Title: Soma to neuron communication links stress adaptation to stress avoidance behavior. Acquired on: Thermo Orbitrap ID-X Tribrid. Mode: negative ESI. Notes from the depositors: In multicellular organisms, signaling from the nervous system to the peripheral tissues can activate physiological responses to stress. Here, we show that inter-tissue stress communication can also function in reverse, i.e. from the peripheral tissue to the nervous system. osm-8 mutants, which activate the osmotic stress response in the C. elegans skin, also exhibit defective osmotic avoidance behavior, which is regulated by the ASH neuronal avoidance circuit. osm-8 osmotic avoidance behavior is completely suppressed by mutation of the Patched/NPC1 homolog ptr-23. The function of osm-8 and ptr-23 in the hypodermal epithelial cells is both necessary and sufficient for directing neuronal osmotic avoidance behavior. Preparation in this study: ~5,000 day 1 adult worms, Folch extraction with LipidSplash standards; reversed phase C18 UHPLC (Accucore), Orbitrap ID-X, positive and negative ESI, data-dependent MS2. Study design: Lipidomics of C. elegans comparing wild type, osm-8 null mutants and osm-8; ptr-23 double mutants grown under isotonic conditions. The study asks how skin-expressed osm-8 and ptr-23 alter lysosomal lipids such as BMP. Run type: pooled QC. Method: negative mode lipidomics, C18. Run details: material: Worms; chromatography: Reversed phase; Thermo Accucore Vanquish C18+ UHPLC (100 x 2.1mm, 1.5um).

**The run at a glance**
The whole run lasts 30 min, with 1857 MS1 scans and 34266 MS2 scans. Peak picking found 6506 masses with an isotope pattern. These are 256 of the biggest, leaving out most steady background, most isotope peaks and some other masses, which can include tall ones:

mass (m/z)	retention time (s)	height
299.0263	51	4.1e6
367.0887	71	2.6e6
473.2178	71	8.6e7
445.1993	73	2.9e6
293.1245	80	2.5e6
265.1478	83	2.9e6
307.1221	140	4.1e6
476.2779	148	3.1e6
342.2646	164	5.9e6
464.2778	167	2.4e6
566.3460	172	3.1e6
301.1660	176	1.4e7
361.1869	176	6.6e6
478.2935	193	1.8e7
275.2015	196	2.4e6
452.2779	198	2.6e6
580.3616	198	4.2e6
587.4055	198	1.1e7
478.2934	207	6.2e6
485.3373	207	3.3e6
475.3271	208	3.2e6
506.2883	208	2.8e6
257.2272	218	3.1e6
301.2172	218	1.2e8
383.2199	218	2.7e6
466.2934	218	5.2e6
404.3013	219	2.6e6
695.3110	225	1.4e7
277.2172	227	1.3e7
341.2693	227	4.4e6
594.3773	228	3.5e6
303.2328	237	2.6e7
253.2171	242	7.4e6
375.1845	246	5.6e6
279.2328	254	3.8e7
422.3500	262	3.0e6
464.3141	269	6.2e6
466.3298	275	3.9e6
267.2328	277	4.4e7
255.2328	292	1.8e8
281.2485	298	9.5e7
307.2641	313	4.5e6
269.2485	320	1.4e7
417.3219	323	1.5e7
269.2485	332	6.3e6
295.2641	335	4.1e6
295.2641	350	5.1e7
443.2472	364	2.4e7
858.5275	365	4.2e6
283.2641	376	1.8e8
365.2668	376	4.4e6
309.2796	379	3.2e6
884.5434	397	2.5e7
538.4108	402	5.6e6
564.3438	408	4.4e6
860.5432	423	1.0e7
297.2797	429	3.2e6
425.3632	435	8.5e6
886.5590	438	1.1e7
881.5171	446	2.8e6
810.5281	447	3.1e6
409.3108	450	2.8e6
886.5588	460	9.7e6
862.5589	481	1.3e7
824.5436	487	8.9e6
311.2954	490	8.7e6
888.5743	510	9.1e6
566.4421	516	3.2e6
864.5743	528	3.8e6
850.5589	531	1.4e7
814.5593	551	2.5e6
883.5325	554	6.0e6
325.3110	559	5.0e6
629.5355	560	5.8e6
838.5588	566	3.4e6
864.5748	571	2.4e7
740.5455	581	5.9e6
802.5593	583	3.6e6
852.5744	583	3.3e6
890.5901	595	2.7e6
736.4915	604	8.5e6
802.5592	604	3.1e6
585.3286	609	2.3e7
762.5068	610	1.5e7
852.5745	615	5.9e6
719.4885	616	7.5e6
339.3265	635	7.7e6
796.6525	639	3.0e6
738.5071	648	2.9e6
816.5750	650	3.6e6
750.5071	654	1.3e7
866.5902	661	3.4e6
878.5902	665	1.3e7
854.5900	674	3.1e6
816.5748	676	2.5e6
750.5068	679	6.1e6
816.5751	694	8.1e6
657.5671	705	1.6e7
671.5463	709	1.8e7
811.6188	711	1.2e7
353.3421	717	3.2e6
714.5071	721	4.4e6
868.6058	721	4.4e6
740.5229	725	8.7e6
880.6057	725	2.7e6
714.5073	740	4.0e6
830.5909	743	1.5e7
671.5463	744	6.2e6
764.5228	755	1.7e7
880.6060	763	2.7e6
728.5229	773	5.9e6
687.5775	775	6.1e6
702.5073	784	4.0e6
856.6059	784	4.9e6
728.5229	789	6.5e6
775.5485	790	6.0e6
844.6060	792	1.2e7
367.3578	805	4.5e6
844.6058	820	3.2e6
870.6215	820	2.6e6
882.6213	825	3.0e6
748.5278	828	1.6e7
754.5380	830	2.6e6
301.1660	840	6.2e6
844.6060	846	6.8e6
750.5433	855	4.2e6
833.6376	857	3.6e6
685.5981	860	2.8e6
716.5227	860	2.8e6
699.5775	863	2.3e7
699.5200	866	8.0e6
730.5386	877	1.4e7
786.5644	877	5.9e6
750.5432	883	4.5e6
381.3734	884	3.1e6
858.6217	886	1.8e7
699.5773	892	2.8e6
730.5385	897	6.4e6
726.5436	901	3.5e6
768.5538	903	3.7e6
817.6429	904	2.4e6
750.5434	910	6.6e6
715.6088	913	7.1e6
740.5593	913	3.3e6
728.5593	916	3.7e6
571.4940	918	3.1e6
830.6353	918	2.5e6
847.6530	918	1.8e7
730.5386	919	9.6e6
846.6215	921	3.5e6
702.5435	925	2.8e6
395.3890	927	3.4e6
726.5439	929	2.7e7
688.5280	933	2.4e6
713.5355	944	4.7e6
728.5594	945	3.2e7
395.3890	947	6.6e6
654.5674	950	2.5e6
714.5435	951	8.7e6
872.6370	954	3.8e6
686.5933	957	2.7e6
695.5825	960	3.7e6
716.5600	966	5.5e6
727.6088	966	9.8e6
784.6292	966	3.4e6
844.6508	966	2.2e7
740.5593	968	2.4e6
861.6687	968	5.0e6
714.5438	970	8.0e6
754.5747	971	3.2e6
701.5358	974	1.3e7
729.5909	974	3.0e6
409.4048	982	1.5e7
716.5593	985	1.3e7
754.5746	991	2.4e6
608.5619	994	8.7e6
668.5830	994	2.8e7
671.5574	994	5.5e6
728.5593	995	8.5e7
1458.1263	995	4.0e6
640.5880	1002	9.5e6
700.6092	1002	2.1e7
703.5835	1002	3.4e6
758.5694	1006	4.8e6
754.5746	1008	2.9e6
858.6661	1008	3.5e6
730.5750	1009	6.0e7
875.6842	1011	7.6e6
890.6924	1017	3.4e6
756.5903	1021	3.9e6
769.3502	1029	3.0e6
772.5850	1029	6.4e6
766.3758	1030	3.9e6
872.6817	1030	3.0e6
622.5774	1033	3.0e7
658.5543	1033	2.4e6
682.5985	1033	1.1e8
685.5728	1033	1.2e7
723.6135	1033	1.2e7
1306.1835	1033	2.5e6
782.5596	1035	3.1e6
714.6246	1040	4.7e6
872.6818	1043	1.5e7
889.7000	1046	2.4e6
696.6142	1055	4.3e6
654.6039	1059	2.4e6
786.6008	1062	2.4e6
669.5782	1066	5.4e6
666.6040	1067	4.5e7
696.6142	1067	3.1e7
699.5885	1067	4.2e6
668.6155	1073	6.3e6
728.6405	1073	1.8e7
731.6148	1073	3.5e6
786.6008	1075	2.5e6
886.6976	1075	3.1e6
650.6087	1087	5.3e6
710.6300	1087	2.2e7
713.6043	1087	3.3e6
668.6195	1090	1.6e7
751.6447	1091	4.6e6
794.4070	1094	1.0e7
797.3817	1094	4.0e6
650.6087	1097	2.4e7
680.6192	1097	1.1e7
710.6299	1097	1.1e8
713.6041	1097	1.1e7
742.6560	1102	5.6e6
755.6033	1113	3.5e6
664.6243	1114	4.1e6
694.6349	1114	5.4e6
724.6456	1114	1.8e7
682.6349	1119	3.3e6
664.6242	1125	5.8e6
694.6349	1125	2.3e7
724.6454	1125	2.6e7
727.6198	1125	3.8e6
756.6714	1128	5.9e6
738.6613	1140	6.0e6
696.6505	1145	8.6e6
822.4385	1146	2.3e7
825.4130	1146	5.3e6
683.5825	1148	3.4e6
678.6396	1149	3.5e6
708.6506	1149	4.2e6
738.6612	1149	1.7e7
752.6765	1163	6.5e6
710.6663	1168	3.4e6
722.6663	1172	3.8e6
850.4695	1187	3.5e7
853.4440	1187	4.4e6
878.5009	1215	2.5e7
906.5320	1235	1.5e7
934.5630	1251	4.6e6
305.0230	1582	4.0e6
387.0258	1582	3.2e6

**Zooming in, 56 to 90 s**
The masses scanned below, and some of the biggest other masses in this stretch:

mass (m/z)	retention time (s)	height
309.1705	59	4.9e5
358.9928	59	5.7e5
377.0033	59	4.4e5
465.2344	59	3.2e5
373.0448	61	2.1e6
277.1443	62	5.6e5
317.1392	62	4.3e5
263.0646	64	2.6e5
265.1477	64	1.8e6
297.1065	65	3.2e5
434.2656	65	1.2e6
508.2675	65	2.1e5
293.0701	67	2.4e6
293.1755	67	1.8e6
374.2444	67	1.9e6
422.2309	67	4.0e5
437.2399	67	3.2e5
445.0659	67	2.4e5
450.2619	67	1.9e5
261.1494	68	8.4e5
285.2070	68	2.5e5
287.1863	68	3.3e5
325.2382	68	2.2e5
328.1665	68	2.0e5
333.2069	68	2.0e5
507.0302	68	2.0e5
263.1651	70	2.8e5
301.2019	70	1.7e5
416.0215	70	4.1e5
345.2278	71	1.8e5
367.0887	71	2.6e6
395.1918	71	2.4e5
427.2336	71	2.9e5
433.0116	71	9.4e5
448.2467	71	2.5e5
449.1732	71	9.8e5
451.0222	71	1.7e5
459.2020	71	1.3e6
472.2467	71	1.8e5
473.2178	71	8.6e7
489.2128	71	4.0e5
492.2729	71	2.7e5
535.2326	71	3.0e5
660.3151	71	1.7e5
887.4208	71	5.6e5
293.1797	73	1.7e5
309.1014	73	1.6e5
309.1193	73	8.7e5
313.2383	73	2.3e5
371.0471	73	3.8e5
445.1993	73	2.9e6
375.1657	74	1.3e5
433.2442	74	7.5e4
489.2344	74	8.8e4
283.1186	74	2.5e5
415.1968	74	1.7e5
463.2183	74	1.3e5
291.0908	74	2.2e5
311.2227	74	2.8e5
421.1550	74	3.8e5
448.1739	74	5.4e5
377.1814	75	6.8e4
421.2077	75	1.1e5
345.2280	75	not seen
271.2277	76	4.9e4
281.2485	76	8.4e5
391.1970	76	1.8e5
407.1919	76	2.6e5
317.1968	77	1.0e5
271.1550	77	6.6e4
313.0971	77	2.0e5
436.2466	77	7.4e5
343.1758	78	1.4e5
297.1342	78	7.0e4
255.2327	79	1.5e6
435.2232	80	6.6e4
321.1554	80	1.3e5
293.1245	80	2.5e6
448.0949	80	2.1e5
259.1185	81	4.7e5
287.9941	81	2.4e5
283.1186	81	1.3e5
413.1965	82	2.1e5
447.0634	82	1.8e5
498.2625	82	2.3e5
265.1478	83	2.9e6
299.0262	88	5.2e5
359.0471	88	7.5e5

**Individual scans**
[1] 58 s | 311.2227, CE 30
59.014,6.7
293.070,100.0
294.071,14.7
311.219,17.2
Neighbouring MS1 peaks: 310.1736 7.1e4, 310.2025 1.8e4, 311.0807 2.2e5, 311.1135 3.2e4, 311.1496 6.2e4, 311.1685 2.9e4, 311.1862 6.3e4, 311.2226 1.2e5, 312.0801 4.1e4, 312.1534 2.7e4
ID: Tentative composition C18H31O4-. Another ion of the same compound would help confirm this. Much of the strong signal is not assigned to this ion. The spectrum may be mixed.

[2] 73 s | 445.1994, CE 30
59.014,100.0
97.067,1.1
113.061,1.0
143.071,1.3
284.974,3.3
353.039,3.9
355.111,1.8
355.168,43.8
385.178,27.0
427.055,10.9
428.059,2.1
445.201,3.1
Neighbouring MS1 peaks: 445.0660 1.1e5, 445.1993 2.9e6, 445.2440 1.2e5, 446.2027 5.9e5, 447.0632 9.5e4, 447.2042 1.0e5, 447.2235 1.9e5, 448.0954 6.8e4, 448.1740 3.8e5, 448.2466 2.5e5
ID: Assigned product ions: 385.178 C19H30O6P-, 355.168 C18H28O5P-, 59.014 C2H3O2-. Formula only (level 4): ion C21H34O8P-; adduct uncertain.

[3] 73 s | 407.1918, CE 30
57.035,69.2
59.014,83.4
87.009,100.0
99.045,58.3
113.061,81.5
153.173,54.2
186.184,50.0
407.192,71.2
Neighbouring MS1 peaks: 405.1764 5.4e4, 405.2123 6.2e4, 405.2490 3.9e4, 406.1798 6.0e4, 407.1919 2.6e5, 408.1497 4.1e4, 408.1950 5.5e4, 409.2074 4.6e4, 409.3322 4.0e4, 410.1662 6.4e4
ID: Fragments: 113.061 C6H9O2-, 87.009 C3H3O3-, 59.014 C2H3O2-. Tentative composition C18H31O10-. Confidence 0.57.

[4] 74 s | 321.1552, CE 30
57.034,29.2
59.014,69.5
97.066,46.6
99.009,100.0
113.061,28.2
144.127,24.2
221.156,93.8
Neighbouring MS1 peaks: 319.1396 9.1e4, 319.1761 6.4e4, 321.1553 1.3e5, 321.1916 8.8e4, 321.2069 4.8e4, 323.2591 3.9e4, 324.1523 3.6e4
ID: Tentative composition C14H25O8-. This scan alone may not settle the call. Confidence 0.90. The spectrum may be mixed.

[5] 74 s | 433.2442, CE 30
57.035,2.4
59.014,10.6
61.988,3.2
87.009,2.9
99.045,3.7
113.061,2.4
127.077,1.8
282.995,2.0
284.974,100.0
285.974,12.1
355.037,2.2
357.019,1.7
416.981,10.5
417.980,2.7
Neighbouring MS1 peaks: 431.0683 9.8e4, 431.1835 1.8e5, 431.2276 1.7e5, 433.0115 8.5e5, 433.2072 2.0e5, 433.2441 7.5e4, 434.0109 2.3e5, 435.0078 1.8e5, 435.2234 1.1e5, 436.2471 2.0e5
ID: Tentative composition C21H37O9-. Another ion of the same compound would help confirm this. Much of the strong signal is not assigned to this ion. The spectrum may be mixed.

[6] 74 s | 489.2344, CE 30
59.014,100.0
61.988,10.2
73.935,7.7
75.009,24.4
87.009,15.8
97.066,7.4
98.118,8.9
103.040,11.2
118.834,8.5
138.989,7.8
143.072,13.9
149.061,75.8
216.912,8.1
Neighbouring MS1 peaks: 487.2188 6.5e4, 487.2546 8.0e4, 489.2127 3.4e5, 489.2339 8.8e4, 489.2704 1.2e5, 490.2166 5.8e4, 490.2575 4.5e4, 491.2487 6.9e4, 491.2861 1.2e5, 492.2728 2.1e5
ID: Candidate ion formulas, none certain: C23H37O11-, score 0.41. The spectrum may be mixed.

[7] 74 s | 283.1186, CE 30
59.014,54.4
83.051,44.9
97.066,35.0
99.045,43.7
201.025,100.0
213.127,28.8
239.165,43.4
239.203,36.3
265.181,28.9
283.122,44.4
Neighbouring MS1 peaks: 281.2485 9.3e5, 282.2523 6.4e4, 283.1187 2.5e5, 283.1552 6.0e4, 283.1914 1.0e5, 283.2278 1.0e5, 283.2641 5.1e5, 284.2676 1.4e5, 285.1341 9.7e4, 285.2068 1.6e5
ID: Fragments: 99.045 C5H7O2-, 97.066 C6H9O-, 83.051 C5H7O-, 59.014 C2H3O2-. Tentative composition C14H19O6-. The spectrum may be mixed.

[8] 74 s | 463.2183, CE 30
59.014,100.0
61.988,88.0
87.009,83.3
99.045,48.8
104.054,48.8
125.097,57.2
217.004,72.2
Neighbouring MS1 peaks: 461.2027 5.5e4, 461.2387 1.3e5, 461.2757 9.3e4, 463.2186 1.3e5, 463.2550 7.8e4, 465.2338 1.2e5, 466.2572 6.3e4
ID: Tentative composition C21H35O11-. Another ion of the same compound would help confirm this. Confidence 0.88.

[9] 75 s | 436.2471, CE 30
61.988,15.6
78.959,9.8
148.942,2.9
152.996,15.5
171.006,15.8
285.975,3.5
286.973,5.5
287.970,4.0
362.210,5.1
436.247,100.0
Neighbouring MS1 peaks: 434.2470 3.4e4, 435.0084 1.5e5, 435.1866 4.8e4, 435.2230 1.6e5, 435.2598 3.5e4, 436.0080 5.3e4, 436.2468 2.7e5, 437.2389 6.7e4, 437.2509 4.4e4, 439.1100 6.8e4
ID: Peaks explained: 362.210 C17H33NO5P-, 171.006 C3H8O6P-, 152.996 C3H6O5P-, 78.959 O3P-. Tentative composition C20H39NO7P-. Confidence 0.73. Class: Glycerophospholipids.

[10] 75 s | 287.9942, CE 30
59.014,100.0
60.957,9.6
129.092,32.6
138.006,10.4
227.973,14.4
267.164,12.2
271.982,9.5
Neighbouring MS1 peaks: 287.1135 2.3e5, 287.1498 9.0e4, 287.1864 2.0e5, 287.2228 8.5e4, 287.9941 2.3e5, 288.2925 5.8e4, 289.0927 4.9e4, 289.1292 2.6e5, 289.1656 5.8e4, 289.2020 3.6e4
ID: Neutral losses: C2H4O2 to 227.973.

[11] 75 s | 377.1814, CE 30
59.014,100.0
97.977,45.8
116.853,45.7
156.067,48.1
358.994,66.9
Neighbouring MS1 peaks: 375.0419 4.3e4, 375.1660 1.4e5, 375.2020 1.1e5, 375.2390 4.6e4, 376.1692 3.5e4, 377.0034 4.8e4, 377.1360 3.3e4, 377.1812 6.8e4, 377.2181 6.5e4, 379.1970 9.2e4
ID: Tentative composition C17H29O9-. This scan alone may not settle the call. Much of the strong signal is not assigned to this ion. The spectrum may be mixed.

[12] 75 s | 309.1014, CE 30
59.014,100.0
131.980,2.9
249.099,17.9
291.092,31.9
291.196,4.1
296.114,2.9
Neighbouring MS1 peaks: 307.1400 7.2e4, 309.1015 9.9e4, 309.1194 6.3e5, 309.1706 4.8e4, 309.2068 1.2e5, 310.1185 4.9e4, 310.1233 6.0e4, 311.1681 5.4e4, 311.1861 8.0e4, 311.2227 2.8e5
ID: Neutral losses: H2O to 291.092. The spectrum may be mixed.

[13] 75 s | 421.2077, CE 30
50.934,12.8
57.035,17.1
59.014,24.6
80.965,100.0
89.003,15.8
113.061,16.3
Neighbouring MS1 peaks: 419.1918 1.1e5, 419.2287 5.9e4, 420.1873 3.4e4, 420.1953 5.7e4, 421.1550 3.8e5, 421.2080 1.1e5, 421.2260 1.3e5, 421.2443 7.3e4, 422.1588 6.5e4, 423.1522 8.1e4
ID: Tentative composition C19H33O10-. Another ion of the same compound would help confirm this. The spectrum may be mixed.

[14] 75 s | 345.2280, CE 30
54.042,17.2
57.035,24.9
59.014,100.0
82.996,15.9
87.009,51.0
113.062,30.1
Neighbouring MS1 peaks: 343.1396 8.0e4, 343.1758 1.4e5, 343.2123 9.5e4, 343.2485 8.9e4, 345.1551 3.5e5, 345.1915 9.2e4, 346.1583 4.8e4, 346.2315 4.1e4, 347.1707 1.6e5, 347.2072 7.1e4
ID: Fragment formulas: 113.062 C6H9O2-, 87.009 C3H3O3-, 59.014 C2H3O2-, 57.035 C3H5O-. Tentative composition C18H33O6-. Confidence 0.85.

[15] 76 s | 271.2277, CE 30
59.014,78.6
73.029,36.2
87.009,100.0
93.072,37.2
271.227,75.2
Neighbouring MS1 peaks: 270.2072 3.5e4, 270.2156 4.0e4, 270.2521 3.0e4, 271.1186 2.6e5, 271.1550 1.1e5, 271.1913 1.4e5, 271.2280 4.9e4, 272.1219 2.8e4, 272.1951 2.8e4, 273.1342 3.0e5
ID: Peaks explained: 87.009 C3H3O3-, 73.029 C3H5O2-, 59.014 C2H3O2-. Tentative composition C16H31O3-. Confidence 0.87. The spectrum may be mixed.

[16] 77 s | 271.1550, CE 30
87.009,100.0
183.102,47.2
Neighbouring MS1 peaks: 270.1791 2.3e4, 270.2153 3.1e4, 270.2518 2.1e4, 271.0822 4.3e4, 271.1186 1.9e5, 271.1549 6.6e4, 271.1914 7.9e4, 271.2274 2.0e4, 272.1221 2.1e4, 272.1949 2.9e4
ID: Assigned product ions: 183.102 C10H15O3-, 87.009 C3H3O3-. Tentative composition C14H23O5-. Confidence 0.85. The spectrum may be mixed.

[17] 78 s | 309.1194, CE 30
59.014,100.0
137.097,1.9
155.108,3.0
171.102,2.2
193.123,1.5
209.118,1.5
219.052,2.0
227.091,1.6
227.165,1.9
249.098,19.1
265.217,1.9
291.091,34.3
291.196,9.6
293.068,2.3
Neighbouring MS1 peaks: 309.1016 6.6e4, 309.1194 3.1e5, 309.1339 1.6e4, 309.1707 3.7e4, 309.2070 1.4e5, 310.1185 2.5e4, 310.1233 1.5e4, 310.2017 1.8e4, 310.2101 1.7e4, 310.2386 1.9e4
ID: Neutral losses: C2H4O2 to 249.098.

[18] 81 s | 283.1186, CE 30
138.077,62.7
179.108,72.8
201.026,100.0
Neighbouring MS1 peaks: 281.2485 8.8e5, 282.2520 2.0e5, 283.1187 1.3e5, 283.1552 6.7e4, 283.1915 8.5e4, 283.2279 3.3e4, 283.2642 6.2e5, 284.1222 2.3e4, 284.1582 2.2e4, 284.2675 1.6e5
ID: Tentative composition C14H19O6-. This scan alone may not settle the call. The spectrum may be mixed.

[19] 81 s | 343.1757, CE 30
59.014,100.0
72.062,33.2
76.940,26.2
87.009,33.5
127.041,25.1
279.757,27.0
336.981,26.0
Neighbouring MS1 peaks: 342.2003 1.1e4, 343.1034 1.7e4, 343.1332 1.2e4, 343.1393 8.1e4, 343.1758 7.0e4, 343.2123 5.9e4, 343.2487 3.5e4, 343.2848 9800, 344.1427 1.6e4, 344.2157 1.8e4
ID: Tentative composition C17H27O7-. The spectrum may be mixed.

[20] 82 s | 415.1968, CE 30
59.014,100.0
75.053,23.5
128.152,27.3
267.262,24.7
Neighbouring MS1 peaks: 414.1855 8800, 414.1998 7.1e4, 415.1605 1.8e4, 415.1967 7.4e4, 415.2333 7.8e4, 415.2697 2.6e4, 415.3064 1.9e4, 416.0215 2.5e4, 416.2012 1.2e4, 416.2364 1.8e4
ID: Tentative composition C20H31O9-. Confidence 0.53. The spectrum may be mixed.

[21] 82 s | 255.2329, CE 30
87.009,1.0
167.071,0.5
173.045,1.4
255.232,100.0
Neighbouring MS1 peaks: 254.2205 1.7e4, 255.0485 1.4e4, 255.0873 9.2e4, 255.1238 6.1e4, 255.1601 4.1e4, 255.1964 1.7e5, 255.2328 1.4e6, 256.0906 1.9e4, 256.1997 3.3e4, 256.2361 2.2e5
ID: Tentative composition C16H31O2-. This scan alone may not settle the call.

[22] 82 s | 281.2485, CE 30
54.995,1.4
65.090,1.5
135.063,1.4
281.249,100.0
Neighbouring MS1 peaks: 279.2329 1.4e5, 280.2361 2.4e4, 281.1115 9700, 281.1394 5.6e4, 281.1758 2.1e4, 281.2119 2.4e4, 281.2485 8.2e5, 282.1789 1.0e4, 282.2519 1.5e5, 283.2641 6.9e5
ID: Composition C18H33O2-; not identified further. This scan alone may not settle the call.

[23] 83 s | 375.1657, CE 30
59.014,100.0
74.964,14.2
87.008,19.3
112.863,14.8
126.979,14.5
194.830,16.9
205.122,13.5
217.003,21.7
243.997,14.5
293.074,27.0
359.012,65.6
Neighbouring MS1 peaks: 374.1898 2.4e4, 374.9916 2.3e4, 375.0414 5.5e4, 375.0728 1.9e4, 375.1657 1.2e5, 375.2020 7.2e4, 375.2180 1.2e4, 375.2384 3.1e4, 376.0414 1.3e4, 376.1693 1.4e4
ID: Tentative composition C17H27O9-. This scan alone may not settle the call. Much of the strong signal is not assigned to this ion. The spectrum may be mixed.

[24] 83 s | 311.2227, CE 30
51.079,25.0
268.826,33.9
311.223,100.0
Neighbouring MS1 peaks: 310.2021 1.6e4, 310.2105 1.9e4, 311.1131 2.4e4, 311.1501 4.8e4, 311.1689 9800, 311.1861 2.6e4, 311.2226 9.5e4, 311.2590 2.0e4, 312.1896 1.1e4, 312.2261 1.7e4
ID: Tentative composition C18H31O4-. This scan alone may not settle the call. The spectrum may be mixed.

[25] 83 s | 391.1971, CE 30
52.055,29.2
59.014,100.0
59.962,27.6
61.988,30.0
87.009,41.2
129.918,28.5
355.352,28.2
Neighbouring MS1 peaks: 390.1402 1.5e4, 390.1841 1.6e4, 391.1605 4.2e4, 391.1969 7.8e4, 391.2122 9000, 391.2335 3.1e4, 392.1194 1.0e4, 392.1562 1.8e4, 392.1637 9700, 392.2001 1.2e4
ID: Tentative composition C18H31O9-. This scan alone may not settle the call. Much of the strong signal is not assigned to this ion. The spectrum may be mixed.

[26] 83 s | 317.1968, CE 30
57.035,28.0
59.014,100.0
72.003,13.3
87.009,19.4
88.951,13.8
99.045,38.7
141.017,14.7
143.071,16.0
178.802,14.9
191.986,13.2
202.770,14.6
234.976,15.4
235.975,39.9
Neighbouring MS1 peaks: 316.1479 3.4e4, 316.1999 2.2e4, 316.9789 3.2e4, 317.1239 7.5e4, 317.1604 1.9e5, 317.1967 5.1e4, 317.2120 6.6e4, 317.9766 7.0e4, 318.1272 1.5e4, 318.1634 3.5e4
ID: Peaks explained: 99.045 C5H7O2-, 87.009 C3H3O3-, 59.014 C2H3O2-, 57.035 C3H5O-. Tentative composition C16H29O6-. Confidence 0.61. The spectrum may be mixed.

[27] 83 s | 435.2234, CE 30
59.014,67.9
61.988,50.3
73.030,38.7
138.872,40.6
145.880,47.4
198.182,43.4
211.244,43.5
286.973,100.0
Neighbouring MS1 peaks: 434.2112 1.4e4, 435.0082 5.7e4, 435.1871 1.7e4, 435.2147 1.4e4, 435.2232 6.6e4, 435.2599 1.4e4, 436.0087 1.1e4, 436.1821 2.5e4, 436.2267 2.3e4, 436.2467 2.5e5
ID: Tentative composition C20H35O10-. This scan alone may not settle the call. Much of the strong signal is not assigned to this ion. The spectrum may be mixed.

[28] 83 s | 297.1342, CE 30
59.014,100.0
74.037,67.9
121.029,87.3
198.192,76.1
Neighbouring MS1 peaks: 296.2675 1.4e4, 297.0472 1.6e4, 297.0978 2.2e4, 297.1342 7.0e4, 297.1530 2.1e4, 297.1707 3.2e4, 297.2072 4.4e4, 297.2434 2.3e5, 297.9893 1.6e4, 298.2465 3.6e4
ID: Tentative composition C15H21O6-. Confidence 0.72. The spectrum may be mixed.

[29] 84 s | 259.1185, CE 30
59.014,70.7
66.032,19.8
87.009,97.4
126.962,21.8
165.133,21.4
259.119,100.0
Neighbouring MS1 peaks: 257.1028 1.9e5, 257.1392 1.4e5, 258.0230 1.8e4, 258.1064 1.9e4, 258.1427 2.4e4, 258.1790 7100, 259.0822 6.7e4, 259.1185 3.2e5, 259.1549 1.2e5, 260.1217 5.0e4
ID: Assigned ions: 87.009 C3H3O3-, 59.014 C2H3O2-. Ion C12H19O6-, likely [M-H]- of C12H20O6; structure open. Confidence 0.70.
Possible structures for C12H20O6 [M-H]- (probability):
- 8-[(2S,4S)-2,4-dihydroxy-3-oxooxolan-2-yl]octanoic acid, O=C(O)CCCCCCCC1(O)OCC(O)C1=O: 0.18
- not listed: 0.82

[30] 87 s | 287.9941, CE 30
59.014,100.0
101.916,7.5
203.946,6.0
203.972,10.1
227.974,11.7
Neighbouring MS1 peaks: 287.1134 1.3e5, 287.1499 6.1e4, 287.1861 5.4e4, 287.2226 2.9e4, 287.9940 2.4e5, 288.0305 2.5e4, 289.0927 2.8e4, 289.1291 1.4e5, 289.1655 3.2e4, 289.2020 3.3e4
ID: Neutral losses: C2H4O2 to 227.974.

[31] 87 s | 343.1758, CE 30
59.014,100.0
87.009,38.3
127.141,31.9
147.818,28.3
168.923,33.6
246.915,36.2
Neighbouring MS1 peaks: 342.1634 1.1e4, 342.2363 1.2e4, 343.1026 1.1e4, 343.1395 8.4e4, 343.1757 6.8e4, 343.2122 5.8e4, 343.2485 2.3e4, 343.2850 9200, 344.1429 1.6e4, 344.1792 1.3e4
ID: Fragments: 87.009 C3H3O3-, 59.014 C2H3O2-. Tentative composition C17H27O7-. Confidence 0.78. The spectrum may be mixed.

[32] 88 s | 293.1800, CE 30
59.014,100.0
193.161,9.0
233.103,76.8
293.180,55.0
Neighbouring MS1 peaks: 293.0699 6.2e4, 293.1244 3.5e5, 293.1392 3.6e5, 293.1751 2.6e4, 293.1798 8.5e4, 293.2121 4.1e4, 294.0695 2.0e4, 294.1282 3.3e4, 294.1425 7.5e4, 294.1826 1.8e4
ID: Reads as magnesium adduct ion (MgC16H29OS-). Confidence 0.56. The spectrum may be mixed.

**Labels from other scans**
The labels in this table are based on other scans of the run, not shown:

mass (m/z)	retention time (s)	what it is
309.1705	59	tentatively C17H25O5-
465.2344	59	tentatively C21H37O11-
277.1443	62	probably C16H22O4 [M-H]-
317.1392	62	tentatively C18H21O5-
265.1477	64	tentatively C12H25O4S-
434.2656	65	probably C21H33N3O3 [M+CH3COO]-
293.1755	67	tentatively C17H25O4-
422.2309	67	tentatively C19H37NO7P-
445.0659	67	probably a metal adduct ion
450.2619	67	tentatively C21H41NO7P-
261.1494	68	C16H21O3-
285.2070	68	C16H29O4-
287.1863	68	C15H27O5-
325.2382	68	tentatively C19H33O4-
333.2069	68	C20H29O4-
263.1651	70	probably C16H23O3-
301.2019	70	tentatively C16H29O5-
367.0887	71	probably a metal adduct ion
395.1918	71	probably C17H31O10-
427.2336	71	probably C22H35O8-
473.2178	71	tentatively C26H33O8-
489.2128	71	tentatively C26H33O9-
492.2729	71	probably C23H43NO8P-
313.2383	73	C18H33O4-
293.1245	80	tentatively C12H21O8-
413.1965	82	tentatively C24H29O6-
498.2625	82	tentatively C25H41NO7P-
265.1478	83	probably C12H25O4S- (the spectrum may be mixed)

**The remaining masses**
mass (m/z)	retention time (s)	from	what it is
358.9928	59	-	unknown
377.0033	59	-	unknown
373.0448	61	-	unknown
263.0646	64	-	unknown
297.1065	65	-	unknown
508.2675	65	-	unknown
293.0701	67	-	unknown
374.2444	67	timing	probably [M-H]- of the molecule that gives 434.2656 (C21H33N3O3)
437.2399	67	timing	probably [M+NO3]- of the molecule that gives 434.2656 (C21H33N3O3)
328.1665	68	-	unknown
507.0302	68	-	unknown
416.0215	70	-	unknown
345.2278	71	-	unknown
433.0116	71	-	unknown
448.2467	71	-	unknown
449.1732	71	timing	probably [M+Cl]- of the molecule that gives 473.2178 (tentatively C24H30O6)
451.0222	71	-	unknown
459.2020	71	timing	probably [M+HCOO]- of the molecule that gives 473.2178 (tentatively C24H30O6)
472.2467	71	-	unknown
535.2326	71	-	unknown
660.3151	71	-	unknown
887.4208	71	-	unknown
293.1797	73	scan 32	probably a magnesium adduct ion
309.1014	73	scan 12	unknown
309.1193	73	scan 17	unknown
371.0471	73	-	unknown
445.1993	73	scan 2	C21H34O8P-, which with 421.1550 and 448.1739 fits [M+CH3COO]- of C19H31O6P
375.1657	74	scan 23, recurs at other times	tentatively C17H27O9- (the spectrum may be mixed) (perhaps background, or a peak's tail)
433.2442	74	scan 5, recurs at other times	tentatively C21H37O9- (the spectrum may be mixed) (perhaps background, or a peak's tail)
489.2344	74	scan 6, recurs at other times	unknown (perhaps background, or a peak's tail)
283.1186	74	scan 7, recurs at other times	tentatively C14H19O6- (the spectrum may be mixed) (perhaps background, or a peak's tail)
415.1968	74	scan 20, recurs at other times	tentatively C20H31O9- (the spectrum may be mixed) (perhaps background, or a peak's tail)
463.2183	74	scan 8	tentatively C21H35O11-
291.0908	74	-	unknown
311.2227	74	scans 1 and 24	tentatively C18H31O4- (the spectrum may be mixed)
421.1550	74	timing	probably [M+Cl]- of the molecule that gives 445.1993 (C19H31O6P)
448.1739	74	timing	probably [M+NO3]- of the molecule that gives 445.1993 (C19H31O6P)
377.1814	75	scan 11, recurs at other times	tentatively C17H29O9- (the spectrum may be mixed) (perhaps background, or a peak's tail)
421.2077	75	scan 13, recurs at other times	tentatively C19H33O10- (the spectrum may be mixed) (perhaps background, or a peak's tail)
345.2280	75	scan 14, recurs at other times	tentatively C18H33O6- (not in the survey scan, so doubtful) (perhaps background, or a peak's tail)
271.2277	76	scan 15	tentatively C16H31O3- (the spectrum may be mixed)
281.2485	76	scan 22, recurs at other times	probably C18H33O2- (perhaps background, or a peak's tail)
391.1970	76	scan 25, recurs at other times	tentatively C18H31O9- (the spectrum may be mixed) (perhaps background, or a peak's tail)
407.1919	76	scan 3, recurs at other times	tentatively C18H31O10- (perhaps background, or a peak's tail)
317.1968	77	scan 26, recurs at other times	tentatively C16H29O6- (the spectrum may be mixed) (perhaps background, or a peak's tail)
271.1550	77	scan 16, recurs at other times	tentatively C14H23O5- (the spectrum may be mixed) (perhaps background, or a peak's tail)
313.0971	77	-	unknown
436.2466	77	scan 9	tentatively C20H39NO7P-
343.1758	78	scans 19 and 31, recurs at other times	tentatively C17H27O7- (the spectrum may be mixed) (perhaps background, or a peak's tail)
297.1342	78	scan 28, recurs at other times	tentatively C15H21O6- (the spectrum may be mixed) (perhaps background, or a peak's tail)
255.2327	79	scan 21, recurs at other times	tentatively C16H31O2- (perhaps background, or a peak's tail)
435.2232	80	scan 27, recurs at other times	tentatively C20H35O10- (the spectrum may be mixed) (perhaps background, or a peak's tail)
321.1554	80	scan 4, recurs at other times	tentatively C14H25O8- (the spectrum may be mixed) (perhaps background, or a peak's tail)
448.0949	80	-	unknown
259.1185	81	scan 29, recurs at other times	probably C12H20O6 [M-H]- (perhaps background, or a peak's tail)
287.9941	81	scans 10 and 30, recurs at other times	unknown (perhaps background, or a peak's tail)
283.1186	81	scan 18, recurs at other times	tentatively C14H19O6- (the spectrum may be mixed) (perhaps background, or a peak's tail)
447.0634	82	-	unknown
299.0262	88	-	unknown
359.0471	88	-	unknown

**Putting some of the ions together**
- At 65 s, 3 masses probably come from one molecule, C21H33N3O3: 434.2656 [M+CH3COO]-, 374.2444 [M-H]- and 437.2399 [M+NO3]-.
- At 71 s, 3 masses probably come from one molecule, C24H30O6: 473.2178 [M+CH3COO]-, 459.2020 [M+HCOO]- and 449.1732 [M+Cl]-.
- At 73 s, 3 masses probably come from one molecule, C19H31O6P: 445.1993 [M+CH3COO]-, 421.1550 [M+Cl]- and 448.1739 [M+NO3]-.